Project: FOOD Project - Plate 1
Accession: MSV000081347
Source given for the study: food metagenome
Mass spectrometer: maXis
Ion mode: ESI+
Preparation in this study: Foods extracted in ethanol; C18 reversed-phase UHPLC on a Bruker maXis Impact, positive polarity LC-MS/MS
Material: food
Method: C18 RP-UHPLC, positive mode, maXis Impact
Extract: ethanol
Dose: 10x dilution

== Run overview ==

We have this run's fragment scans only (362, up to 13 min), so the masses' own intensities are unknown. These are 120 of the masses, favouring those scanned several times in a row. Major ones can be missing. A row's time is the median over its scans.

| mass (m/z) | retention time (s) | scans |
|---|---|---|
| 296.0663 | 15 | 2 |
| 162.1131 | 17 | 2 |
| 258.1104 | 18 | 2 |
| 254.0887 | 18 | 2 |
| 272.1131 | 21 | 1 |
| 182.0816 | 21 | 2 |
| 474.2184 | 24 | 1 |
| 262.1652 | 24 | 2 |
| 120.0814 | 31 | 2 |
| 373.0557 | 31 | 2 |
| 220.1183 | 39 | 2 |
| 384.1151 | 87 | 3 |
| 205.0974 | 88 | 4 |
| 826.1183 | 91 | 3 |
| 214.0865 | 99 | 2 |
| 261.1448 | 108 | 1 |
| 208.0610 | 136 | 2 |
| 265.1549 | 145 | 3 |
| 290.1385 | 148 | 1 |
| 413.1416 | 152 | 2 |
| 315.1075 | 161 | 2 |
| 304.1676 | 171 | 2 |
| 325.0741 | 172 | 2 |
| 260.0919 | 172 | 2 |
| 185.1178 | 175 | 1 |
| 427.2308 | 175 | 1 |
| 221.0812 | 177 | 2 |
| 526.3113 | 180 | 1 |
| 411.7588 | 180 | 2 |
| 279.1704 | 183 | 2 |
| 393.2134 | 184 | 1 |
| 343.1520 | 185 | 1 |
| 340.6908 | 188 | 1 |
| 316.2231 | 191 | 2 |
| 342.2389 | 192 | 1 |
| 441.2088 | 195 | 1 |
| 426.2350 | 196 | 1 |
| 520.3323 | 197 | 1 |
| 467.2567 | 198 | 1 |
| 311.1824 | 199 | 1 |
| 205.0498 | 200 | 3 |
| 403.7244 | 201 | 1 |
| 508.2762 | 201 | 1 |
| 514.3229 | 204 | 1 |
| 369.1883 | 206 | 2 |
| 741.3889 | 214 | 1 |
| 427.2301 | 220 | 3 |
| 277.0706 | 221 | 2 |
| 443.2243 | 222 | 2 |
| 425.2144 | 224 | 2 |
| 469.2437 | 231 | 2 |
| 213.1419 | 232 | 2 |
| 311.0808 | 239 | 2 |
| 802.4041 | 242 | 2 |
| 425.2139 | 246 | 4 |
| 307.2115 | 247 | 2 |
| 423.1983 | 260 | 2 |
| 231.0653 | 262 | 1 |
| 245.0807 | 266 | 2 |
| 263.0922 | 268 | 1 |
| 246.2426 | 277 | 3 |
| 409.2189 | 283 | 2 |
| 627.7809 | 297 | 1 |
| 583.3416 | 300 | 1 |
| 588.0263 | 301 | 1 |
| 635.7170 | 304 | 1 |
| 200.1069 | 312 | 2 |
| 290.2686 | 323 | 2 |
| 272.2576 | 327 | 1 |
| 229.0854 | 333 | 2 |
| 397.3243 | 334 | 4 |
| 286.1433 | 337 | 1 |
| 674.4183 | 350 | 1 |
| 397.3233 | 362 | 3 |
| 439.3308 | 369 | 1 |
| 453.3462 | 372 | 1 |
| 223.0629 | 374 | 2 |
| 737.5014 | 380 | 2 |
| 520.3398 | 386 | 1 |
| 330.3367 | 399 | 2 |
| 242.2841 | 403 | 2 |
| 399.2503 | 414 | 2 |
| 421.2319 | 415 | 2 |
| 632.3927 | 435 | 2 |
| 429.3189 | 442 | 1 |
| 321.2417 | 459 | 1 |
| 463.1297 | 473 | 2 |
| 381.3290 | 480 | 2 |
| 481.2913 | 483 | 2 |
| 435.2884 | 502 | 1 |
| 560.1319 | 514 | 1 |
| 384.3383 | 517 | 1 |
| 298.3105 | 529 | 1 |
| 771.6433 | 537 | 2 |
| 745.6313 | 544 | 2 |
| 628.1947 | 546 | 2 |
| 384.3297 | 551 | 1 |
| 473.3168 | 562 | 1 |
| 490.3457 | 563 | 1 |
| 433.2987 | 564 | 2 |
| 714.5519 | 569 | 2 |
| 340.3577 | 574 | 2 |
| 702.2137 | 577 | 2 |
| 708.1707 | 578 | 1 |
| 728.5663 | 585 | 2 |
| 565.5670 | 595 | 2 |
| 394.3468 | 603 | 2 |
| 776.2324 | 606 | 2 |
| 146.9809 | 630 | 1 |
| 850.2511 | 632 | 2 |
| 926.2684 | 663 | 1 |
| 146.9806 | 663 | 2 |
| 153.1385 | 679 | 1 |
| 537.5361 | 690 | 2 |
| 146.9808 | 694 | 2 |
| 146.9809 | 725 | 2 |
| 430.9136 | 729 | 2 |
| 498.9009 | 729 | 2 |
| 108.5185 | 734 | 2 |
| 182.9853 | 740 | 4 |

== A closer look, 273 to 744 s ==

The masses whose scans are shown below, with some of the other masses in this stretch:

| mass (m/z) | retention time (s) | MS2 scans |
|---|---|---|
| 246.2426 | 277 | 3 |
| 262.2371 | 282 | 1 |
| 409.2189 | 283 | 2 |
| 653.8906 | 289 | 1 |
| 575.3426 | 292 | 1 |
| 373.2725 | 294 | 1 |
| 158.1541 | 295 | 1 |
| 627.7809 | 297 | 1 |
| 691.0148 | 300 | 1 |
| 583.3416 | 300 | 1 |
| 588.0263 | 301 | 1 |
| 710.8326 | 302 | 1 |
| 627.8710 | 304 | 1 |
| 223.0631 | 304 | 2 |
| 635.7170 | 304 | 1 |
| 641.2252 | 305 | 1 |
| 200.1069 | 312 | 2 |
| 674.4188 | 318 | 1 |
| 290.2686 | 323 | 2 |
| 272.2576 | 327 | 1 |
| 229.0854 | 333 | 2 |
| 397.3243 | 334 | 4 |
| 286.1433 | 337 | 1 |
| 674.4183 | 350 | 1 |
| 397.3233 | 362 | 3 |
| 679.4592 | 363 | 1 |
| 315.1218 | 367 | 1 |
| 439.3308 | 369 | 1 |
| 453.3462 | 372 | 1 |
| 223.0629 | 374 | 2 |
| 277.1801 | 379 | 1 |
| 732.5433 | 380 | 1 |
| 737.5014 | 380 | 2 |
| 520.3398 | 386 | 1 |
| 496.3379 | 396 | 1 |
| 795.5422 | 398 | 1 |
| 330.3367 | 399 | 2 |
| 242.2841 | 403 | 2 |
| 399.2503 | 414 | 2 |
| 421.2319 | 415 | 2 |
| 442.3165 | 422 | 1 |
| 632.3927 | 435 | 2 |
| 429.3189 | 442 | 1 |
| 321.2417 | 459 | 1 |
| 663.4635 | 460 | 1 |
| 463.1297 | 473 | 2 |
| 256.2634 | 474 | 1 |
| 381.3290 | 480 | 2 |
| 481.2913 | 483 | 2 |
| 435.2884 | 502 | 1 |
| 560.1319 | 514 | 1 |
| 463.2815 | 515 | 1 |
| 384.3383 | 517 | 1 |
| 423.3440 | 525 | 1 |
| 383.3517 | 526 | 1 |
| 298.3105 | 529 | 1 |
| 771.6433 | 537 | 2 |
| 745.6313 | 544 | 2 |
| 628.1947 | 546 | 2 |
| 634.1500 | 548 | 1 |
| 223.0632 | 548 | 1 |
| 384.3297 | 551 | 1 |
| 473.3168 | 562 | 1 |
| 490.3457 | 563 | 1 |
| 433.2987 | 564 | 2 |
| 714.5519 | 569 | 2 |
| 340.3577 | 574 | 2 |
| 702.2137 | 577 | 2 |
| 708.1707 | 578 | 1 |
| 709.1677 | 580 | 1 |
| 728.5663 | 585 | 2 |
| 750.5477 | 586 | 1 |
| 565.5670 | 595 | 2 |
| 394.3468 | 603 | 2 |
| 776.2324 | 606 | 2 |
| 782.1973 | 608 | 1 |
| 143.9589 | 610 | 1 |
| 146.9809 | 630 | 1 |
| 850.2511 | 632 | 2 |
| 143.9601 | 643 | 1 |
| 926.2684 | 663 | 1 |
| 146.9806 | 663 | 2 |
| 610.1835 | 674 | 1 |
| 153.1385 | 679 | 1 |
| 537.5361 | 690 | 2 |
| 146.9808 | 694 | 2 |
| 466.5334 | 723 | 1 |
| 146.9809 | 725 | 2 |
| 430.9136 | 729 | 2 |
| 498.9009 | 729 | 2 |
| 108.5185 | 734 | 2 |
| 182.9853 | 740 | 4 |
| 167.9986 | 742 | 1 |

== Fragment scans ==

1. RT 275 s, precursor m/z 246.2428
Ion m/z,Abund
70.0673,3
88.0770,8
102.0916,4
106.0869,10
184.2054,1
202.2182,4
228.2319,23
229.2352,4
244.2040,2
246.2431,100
Composition C14H32NO2+; not identified further. Confidence 1.00.
Fragment ions: 184.2054: C12H26N+; 202.2182: C12H28NO+; 228.2319: C14H30NO+; 246.2431: C14H32NO2+ precursor

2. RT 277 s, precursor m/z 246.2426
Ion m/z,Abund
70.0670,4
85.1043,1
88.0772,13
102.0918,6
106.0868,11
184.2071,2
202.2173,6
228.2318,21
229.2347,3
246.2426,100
Composition C14H32NO2+; not identified further. Confidence 1.00.
Fragment ions: 184.2071: C12H26N+; 202.2173: C12H28NO+; 228.2318: C14H30NO+; 246.2426: C14H32NO2+ precursor

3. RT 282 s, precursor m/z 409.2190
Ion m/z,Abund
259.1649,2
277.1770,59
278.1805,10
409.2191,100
Ion C20H34NaO7+, likely [M+Na]+ of C20H34O7; structure open. Confidence 0.97.
Fragment ions: 277.1770: C15H26NaO3+; 409.2191: C20H34NaO7+ precursor

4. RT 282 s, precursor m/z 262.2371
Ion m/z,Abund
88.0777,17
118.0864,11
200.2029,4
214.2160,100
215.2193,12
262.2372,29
Ion C14H32NO3+, likely [M+H]+ of C14H31NO3; structure open. Confidence 0.82.
Fragment ions: 118.0864: C5H12NO2+; 214.2160: C13H28NO+; 262.2372: C14H32NO3+ precursor
Chance of each structure for C14H31NO3 [M+H]+: 0.35 N,N-bis(2-hydroxyethyl)decan-1-amine oxide, CCCCCCCCCC[N+]([O-])(CCO)CCO; 0.65 other

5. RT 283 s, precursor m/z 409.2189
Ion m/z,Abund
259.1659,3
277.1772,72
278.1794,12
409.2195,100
Ion C20H34NaO7+, likely [M+Na]+ of C20H34O7; structure open. Confidence 0.97.
Fragment ions: 259.1659: C15H24NaO2+; 277.1772: C15H26NaO3+; 409.2195: C20H34NaO7+ precursor

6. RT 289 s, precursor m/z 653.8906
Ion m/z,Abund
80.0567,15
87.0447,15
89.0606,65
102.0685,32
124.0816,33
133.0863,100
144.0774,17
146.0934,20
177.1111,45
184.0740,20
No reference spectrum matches. Formula: undetermined. Small ions: 89.0606 C4H9O2+, 87.0447 C4H7O2+. Commonly read as 89.0606 (polyethylene glycol unit), though other structures fit.

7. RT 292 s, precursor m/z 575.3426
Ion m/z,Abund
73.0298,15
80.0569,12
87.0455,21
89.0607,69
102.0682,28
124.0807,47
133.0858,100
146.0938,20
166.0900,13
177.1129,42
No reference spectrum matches. Formula: undetermined. Small ions: 89.0607 C4H9O2+, 87.0455 C4H7O2+, 73.0298 C3H5O2+. Commonly read as 89.0607 (polyethylene glycol unit), though other structures fit.

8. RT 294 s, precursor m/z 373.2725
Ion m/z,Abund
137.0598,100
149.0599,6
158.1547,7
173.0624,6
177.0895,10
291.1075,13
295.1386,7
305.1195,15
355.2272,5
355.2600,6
Best ion formula, uncertain: C24H37O3+. The call may need more than this one scan. Confidence 0.55.
Fragment ions: 137.0598: C8H9O2+; 149.0599: C9H9O2+

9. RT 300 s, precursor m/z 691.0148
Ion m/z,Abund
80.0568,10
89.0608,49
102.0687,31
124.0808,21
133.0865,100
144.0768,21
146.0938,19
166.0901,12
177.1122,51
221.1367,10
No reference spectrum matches. Formula: undetermined. Small ions: 89.0608 C4H9O2+. Commonly read as 89.0608 (polyethylene glycol unit), though other structures fit.

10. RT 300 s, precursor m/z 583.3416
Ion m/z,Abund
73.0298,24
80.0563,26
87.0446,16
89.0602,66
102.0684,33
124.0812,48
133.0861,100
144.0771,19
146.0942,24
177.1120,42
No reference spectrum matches. Formula: undetermined. Small ions: 89.0602 C4H9O2+, 87.0446 C4H7O2+, 73.0298 C3H5O2+. Commonly read as 89.0602 (polyethylene glycol unit), though other structures fit.

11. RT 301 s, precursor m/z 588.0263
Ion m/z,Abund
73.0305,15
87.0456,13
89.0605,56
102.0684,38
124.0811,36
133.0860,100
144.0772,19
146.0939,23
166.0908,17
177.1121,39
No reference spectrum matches. Formula: undetermined. Small ions: 89.0605 C4H9O2+, 87.0456 C4H7O2+. Commonly read as 89.0605 (polyethylene glycol unit), though other structures fit.

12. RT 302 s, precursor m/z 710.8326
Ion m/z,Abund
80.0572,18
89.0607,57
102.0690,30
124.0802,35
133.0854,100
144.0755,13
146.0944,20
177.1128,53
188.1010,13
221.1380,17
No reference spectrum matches. Formula: undetermined. Small ions: 89.0607 C4H9O2+. Commonly read as 89.0607 (polyethylene glycol unit), though other structures fit.

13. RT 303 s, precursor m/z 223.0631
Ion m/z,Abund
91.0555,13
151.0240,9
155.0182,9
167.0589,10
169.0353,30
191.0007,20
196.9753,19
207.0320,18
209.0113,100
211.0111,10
Reads as metal adduct ion. Confidence 0.67.

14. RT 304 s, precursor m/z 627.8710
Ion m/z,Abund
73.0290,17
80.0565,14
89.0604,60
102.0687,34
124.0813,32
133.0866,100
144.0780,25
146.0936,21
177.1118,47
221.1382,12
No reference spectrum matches. Formula: undetermined. Small ions: 89.0604 C4H9O2+, 73.0290 C3H5O2+. Commonly read as 89.0604 (polyethylene glycol unit), though other structures fit.

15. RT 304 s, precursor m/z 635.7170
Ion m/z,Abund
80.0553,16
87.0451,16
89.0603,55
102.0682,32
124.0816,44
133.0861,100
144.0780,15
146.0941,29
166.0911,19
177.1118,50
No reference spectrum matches. Formula: undetermined. Small ions: 89.0603 C4H9O2+, 87.0451 C4H7O2+. Commonly read as 89.0603 (polyethylene glycol unit), though other structures fit.

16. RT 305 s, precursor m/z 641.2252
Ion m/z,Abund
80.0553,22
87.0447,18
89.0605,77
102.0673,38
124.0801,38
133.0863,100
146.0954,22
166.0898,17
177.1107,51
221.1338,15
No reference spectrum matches. Formula: undetermined. Small ions: 89.0605 C4H9O2+, 87.0447 C4H7O2+. Commonly read as 89.0605 (polyethylene glycol unit), though other structures fit.

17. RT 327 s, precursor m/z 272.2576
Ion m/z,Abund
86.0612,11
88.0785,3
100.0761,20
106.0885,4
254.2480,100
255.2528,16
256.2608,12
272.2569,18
Ion C16H34NO2+, likely [M+H]+ of C16H33NO2; structure open. Confidence 0.80.
Fragment ions: 86.0612: C4H8NO+; 100.0761: C5H10NO+; 254.2480: C16H32NO+; 272.2569: C16H34NO2+ precursor
Chance of each structure for C16H33NO2 [M+H]+: 0.11 CCCCCCCCCCCCN1CCOC(O)C1 (in silico); 0.89 other

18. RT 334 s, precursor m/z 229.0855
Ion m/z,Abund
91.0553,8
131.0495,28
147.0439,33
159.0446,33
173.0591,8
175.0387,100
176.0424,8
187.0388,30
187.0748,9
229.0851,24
Ion C14H13O3+, likely [M+H]+ of C14H12O3; structure open. Confidence 0.95.
Fragment ions: 91.0553: C7H7+; 131.0495: C9H7O+; 147.0439: C9H7O2+; 159.0446: C10H7O2+; 173.0591: C11H9O2+; 175.0387: C10H7O3+; 187.0388: C11H7O3+; 187.0748: C12H11O2+; 229.0851: C14H13O3+ precursor
Chance of each structure for C14H12O3 [M+H]+: 0.19 Seselin, CC1(C)C=Cc2c(ccc3ccc(=O)oc23)O1; 0.11 Xanthyletin, CC1(C)C=Cc2cc3ccc(=O)oc3cc2O1; 0.70 other

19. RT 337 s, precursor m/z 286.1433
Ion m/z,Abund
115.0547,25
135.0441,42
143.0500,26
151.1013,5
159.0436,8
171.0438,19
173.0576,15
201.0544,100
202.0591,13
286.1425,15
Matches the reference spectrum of Piperine. Formula C17H19NO3, ion [M+H]+, structure C1CCCCN1C(=O)C=CC=Cc1ccc2c(c1)OCO2.
Fragment ions: 115.0547: C9H7+; 135.0441: C8H7O2+; 143.0500: C10H7O+; 159.0436: C10H7O2+; 171.0438: C11H7O2+; 201.0544: C12H9O3+ (*C(=O)C=CC=Cc1ccc2c(c1)OCO2); 286.1425: C17H20NO3+ precursor

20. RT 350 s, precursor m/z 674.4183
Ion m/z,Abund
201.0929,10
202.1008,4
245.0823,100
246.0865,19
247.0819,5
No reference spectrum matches. Candidate ion formulas, none certain: C38H61NO7P+ 0.15.

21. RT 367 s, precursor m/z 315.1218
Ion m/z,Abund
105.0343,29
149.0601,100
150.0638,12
[M+H]+ of C18H18O5, probably Diethylene glycol dibenzoate, O=C(OCCOCCOC(=O)c1ccccc1)c1ccccc1. Confidence 0.84.
Fragment ions: 105.0343: C7H5O+ benzoyl; 149.0601: C9H9O2+ (*CCOC(=O)c1ccccc1)
Chance of each structure for C18H18O5 [M+H]+: 0.84 Diethylene glycol dibenzoate, O=C(OCCOCCOC(=O)c1ccccc1)c1ccccc1; 0.16 other

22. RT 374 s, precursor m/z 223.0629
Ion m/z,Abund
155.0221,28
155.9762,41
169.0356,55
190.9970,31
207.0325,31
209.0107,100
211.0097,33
Reads as metal adduct ion. Confidence 0.67.

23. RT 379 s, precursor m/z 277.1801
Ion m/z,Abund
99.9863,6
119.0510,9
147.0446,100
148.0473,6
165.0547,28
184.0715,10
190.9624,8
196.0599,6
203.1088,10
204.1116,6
Ion C17H25O3+, likely [M+H]+ of C17H24O3; structure open. Confidence 0.98. Likely class: Cinnamic acids and derivatives.
Fragment ions: 147.0446: C9H7O2+; 165.0547: C9H9O3+; 203.1088: C13H15O2+
Chance of each structure for C17H24O3 [M+H]+: 0.48 3,5-Di-tert-butyl-4-hydroxycinnamic acid, (E)-, CC(C)(C)c1cc(C=CC(=O)O)cc(C(C)(C)C)c1O; 0.06 butyl 3-(4-butoxyphenyl)prop-2-enoate, CCCCOC(=O)C=Cc1ccc(OCCCC)cc1; 0.46 other

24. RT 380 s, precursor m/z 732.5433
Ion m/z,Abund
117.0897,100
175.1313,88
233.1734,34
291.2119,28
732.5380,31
Best ion formula, uncertain: C36H78NO13+. This scan alone may not settle the call.

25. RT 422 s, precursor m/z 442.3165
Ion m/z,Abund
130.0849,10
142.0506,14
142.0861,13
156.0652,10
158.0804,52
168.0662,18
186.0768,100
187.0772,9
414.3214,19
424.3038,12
Best ion formula, uncertain: C24H44NO6+. Confidence 0.78.
Fragment ions: 142.0506: C6H8NO3+; 142.0861: C7H12NO2+; 156.0652: C7H10NO3+; 168.0662: C8H10NO3+; 186.0768: C8H12NO4+; 414.3214: C23H44NO5+; 424.3038: C24H42NO5+

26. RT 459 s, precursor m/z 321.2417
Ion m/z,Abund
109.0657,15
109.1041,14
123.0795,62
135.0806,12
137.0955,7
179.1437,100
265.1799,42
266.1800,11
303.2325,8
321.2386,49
Ion C20H33O3+, likely [M+H]+ of C20H32O3; structure open. Confidence 0.70.
Fragment ions: 109.0657: C7H9O+; 135.0806: C9H11O+; 137.0955: C9H13O+; 179.1437: C12H19O+; 265.1799: C16H25O3+; 303.2325: C20H31O2+
Chance of each structure for C20H32O3 [M+H]+: 0.06 12,15-Epoxy-13,14-dimethyloctadeca-12,14,16-trienoic acid, CC=Cc1oc(CCCCCCCCCCC(=O)O)c(C)c1C; 0.04 CCCCCc1oc(C=CCCCCCCC(=O)O)c(C)c1C (in silico); 0.04 CCCCCCCC=C1C(=O)C=CC1CCCCCCC(=O)O; 0.86 other

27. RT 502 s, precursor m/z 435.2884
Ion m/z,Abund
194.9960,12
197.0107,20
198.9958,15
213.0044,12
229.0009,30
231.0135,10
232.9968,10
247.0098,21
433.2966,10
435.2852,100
Best ion formula, uncertain: C27H40NaO3+. Another ion of the same compound would help confirm this. Some main peaks are unassigned, so the spectrum may be mixed.

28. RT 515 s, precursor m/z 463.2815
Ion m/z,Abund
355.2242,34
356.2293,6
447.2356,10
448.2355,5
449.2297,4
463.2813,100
Ion C28H40NaO4+, likely [M+Na]+ of C28H40O4; structure open. This scan alone may not settle the call. Confidence 0.70.
Fragment ions: 355.2242: C21H32NaO3+; 463.2813: C28H40NaO4+ precursor
Chance of each structure for C28H40O4 [M+Na]+: 0.30 Jiangxienone, CC(C)C(C)C=CC(C)C1CCC2C(=CC(=O)OC3(C)CCC=CC3=O)C(=O)CCC21C; 0.70 other

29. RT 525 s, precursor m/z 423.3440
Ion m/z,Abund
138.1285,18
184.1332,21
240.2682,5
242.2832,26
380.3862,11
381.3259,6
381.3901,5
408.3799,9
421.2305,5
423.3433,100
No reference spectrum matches. Formula: undetermined. Small ions: 138.1285 C9H16N+.

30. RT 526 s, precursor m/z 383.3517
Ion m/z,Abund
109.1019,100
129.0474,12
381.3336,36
Ion C24H47O3+, likely [M+H]+ of C24H46O3; structure open. Confidence 0.80.
Fragment ions: 109.1019: C8H13+

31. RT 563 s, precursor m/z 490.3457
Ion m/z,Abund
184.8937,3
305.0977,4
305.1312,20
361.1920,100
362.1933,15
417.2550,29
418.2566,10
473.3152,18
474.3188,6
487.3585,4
Best ion formula, uncertain: C29H49NO3P+. Another ion of the same compound would help confirm this. Confidence 0.87.
Fragment ions: 305.1312: C17H22O3P+; 361.1920: C21H30O3P+; 417.2550: C25H38O3P+

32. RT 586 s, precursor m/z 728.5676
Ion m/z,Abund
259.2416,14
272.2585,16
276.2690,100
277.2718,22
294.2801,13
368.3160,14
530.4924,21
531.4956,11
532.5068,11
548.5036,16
[M+H]+ of HexCer 35:2;O3, C41H77NO9. Confidence 0.95.
Fragment ions: 259.2416: C19H31+; 272.2585: C16H34NO2+; 276.2690: C19H34N+; 294.2801: C19H36NO+; 368.3160: C22H42NO3+; 531.4956: C39H63+; 532.5068: C35H66NO2+; 548.5036: C35H66NO3+

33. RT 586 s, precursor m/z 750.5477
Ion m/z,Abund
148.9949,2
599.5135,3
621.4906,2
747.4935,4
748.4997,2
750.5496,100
Appears at about the same time as scan 32, and together they fit one molecule, C41H77NO9, as [M+H]+ there and [M+Na]+ here. That would make the ion C41H77NNaO9+.

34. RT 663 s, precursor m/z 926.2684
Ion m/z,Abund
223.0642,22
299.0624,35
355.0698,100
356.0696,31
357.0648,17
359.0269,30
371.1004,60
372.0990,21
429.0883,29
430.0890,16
Reads as siloxane background ion. Confidence 0.95.

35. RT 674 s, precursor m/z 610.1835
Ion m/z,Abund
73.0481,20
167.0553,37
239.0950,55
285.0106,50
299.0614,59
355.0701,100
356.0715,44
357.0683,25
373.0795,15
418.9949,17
Reads as siloxane background ion. Confidence 0.95.

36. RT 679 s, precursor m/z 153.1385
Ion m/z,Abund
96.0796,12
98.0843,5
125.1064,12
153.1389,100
Best ion formula, uncertain: C9H17N2+. This scan alone may not settle the call.

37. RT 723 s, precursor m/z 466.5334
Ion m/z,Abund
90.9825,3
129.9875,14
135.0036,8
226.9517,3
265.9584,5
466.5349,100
Best ion formula, uncertain: C32H68N+. This scan alone may not settle the call.

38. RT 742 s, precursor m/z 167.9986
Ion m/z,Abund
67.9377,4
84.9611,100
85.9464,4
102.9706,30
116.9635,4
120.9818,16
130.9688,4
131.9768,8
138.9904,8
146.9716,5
Reads as inorganic or metal-containing ion. Confidence 0.80.

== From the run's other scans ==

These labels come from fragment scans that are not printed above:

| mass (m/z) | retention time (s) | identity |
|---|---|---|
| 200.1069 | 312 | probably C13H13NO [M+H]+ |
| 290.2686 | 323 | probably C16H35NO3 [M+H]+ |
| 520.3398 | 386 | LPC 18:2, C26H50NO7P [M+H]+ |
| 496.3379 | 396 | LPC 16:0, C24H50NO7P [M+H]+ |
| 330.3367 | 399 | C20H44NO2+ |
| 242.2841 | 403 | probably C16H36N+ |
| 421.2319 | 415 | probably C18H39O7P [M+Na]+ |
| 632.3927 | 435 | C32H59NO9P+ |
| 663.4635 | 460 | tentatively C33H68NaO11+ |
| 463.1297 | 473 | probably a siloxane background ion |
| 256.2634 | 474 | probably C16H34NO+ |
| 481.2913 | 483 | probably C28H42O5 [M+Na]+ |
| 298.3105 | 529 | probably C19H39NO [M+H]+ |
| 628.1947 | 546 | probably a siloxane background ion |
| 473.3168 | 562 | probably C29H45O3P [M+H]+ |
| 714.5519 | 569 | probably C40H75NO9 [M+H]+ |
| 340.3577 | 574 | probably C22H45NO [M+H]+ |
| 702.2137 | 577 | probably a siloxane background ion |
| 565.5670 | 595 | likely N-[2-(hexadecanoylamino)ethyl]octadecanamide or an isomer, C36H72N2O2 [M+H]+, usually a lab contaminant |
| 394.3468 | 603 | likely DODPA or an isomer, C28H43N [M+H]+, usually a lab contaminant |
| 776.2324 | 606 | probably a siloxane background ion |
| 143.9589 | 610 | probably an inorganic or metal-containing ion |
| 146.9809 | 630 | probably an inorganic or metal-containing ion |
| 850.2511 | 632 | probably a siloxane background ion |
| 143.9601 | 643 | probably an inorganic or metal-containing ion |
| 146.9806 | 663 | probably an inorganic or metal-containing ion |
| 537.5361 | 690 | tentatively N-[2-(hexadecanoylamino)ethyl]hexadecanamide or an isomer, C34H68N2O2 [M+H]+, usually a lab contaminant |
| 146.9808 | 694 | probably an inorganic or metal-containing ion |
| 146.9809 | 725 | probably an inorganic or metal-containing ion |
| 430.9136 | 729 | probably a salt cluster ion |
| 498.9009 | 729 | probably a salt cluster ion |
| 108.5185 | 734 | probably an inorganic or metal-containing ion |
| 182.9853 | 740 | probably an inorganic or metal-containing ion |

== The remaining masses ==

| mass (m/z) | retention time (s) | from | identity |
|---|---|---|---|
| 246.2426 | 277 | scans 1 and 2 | C14H32NO2+ |
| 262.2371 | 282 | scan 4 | probably C14H31NO3 [M+H]+ |
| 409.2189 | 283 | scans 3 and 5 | probably C20H34O7 [M+Na]+ |
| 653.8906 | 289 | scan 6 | not assigned |
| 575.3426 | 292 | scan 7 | not assigned |
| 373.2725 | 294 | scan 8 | tentatively C24H37O3+ |
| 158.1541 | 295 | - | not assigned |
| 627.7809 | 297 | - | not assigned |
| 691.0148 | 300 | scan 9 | not assigned |
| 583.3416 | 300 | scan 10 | not assigned |
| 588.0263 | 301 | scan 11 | not assigned |
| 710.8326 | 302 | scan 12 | not assigned |
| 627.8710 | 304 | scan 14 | not assigned |
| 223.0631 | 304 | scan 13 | probably a metal adduct ion |
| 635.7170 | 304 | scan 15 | not assigned |
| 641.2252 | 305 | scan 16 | not assigned |
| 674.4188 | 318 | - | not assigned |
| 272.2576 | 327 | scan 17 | probably C16H33NO2 [M+H]+ |
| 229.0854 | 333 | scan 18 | probably C14H12O3 [M+H]+ |
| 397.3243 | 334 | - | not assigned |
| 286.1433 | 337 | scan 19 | putatively Piperine, C17H19NO3 [M+H]+ |
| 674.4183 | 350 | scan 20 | not assigned |
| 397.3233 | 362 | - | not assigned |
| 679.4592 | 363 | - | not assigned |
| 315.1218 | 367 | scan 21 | likely Diethylene glycol dibenzoate, C18H18O5 [M+H]+, usually a lab contaminant |
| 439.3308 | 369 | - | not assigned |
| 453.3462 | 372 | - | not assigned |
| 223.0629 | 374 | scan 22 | probably a metal adduct ion |
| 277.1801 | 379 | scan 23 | probably C17H24O3 [M+H]+ |
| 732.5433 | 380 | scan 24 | tentatively C36H78NO13+ |
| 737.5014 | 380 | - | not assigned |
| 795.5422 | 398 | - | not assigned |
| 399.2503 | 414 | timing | probably [M+H]+ of the molecule that gives 421.2319 (C18H39O7P) |
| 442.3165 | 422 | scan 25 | tentatively C24H44NO6+ |
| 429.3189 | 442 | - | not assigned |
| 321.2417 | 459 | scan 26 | probably C20H32O3 [M+H]+ |
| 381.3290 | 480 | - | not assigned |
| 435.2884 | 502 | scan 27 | tentatively C27H40NaO3+ (the spectrum may be mixed) |
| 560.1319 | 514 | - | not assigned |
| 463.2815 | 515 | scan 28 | probably C28H40O4 [M+Na]+ |
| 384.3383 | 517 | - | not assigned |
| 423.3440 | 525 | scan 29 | not assigned |
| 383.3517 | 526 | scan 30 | probably C24H46O3 [M+H]+ |
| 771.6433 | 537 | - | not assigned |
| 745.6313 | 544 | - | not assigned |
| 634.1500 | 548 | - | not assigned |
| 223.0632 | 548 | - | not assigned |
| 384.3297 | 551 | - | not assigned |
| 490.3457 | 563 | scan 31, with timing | probably [M+NH4]+ of the molecule that gives 473.3168 (C29H45O3P) |
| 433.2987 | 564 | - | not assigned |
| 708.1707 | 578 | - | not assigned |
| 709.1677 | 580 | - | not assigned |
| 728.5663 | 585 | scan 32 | HexCer 35:2;O3, C41H77NO9 [M+H]+ |
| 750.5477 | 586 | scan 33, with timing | probably [M+Na]+ of the molecule that gives 728.5663 (HexCer 35:2;O3) |
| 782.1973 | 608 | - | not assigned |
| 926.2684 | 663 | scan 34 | probably a siloxane background ion |
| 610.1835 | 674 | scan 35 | probably a siloxane background ion |
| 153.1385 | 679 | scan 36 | tentatively C9H17N2+ |
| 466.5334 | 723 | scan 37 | tentatively C32H68N+ |
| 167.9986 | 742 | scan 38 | probably an inorganic or metal-containing ion |

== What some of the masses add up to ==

- At 415 s, 2 masses probably come from one molecule, C18H39O7P: 421.2319 [M+Na]+ and 399.2503 [M+H]+.
- At 562 s, 2 masses probably come from one molecule, C29H45O3P: 473.3168 [M+H]+ and 490.3457 [M+NH4]+.
- At 585 s, 2 masses probably come from one molecule, HexCer 35:2;O3 (C41H77NO9): 728.5663 [M+H]+ and 750.5477 [M+Na]+.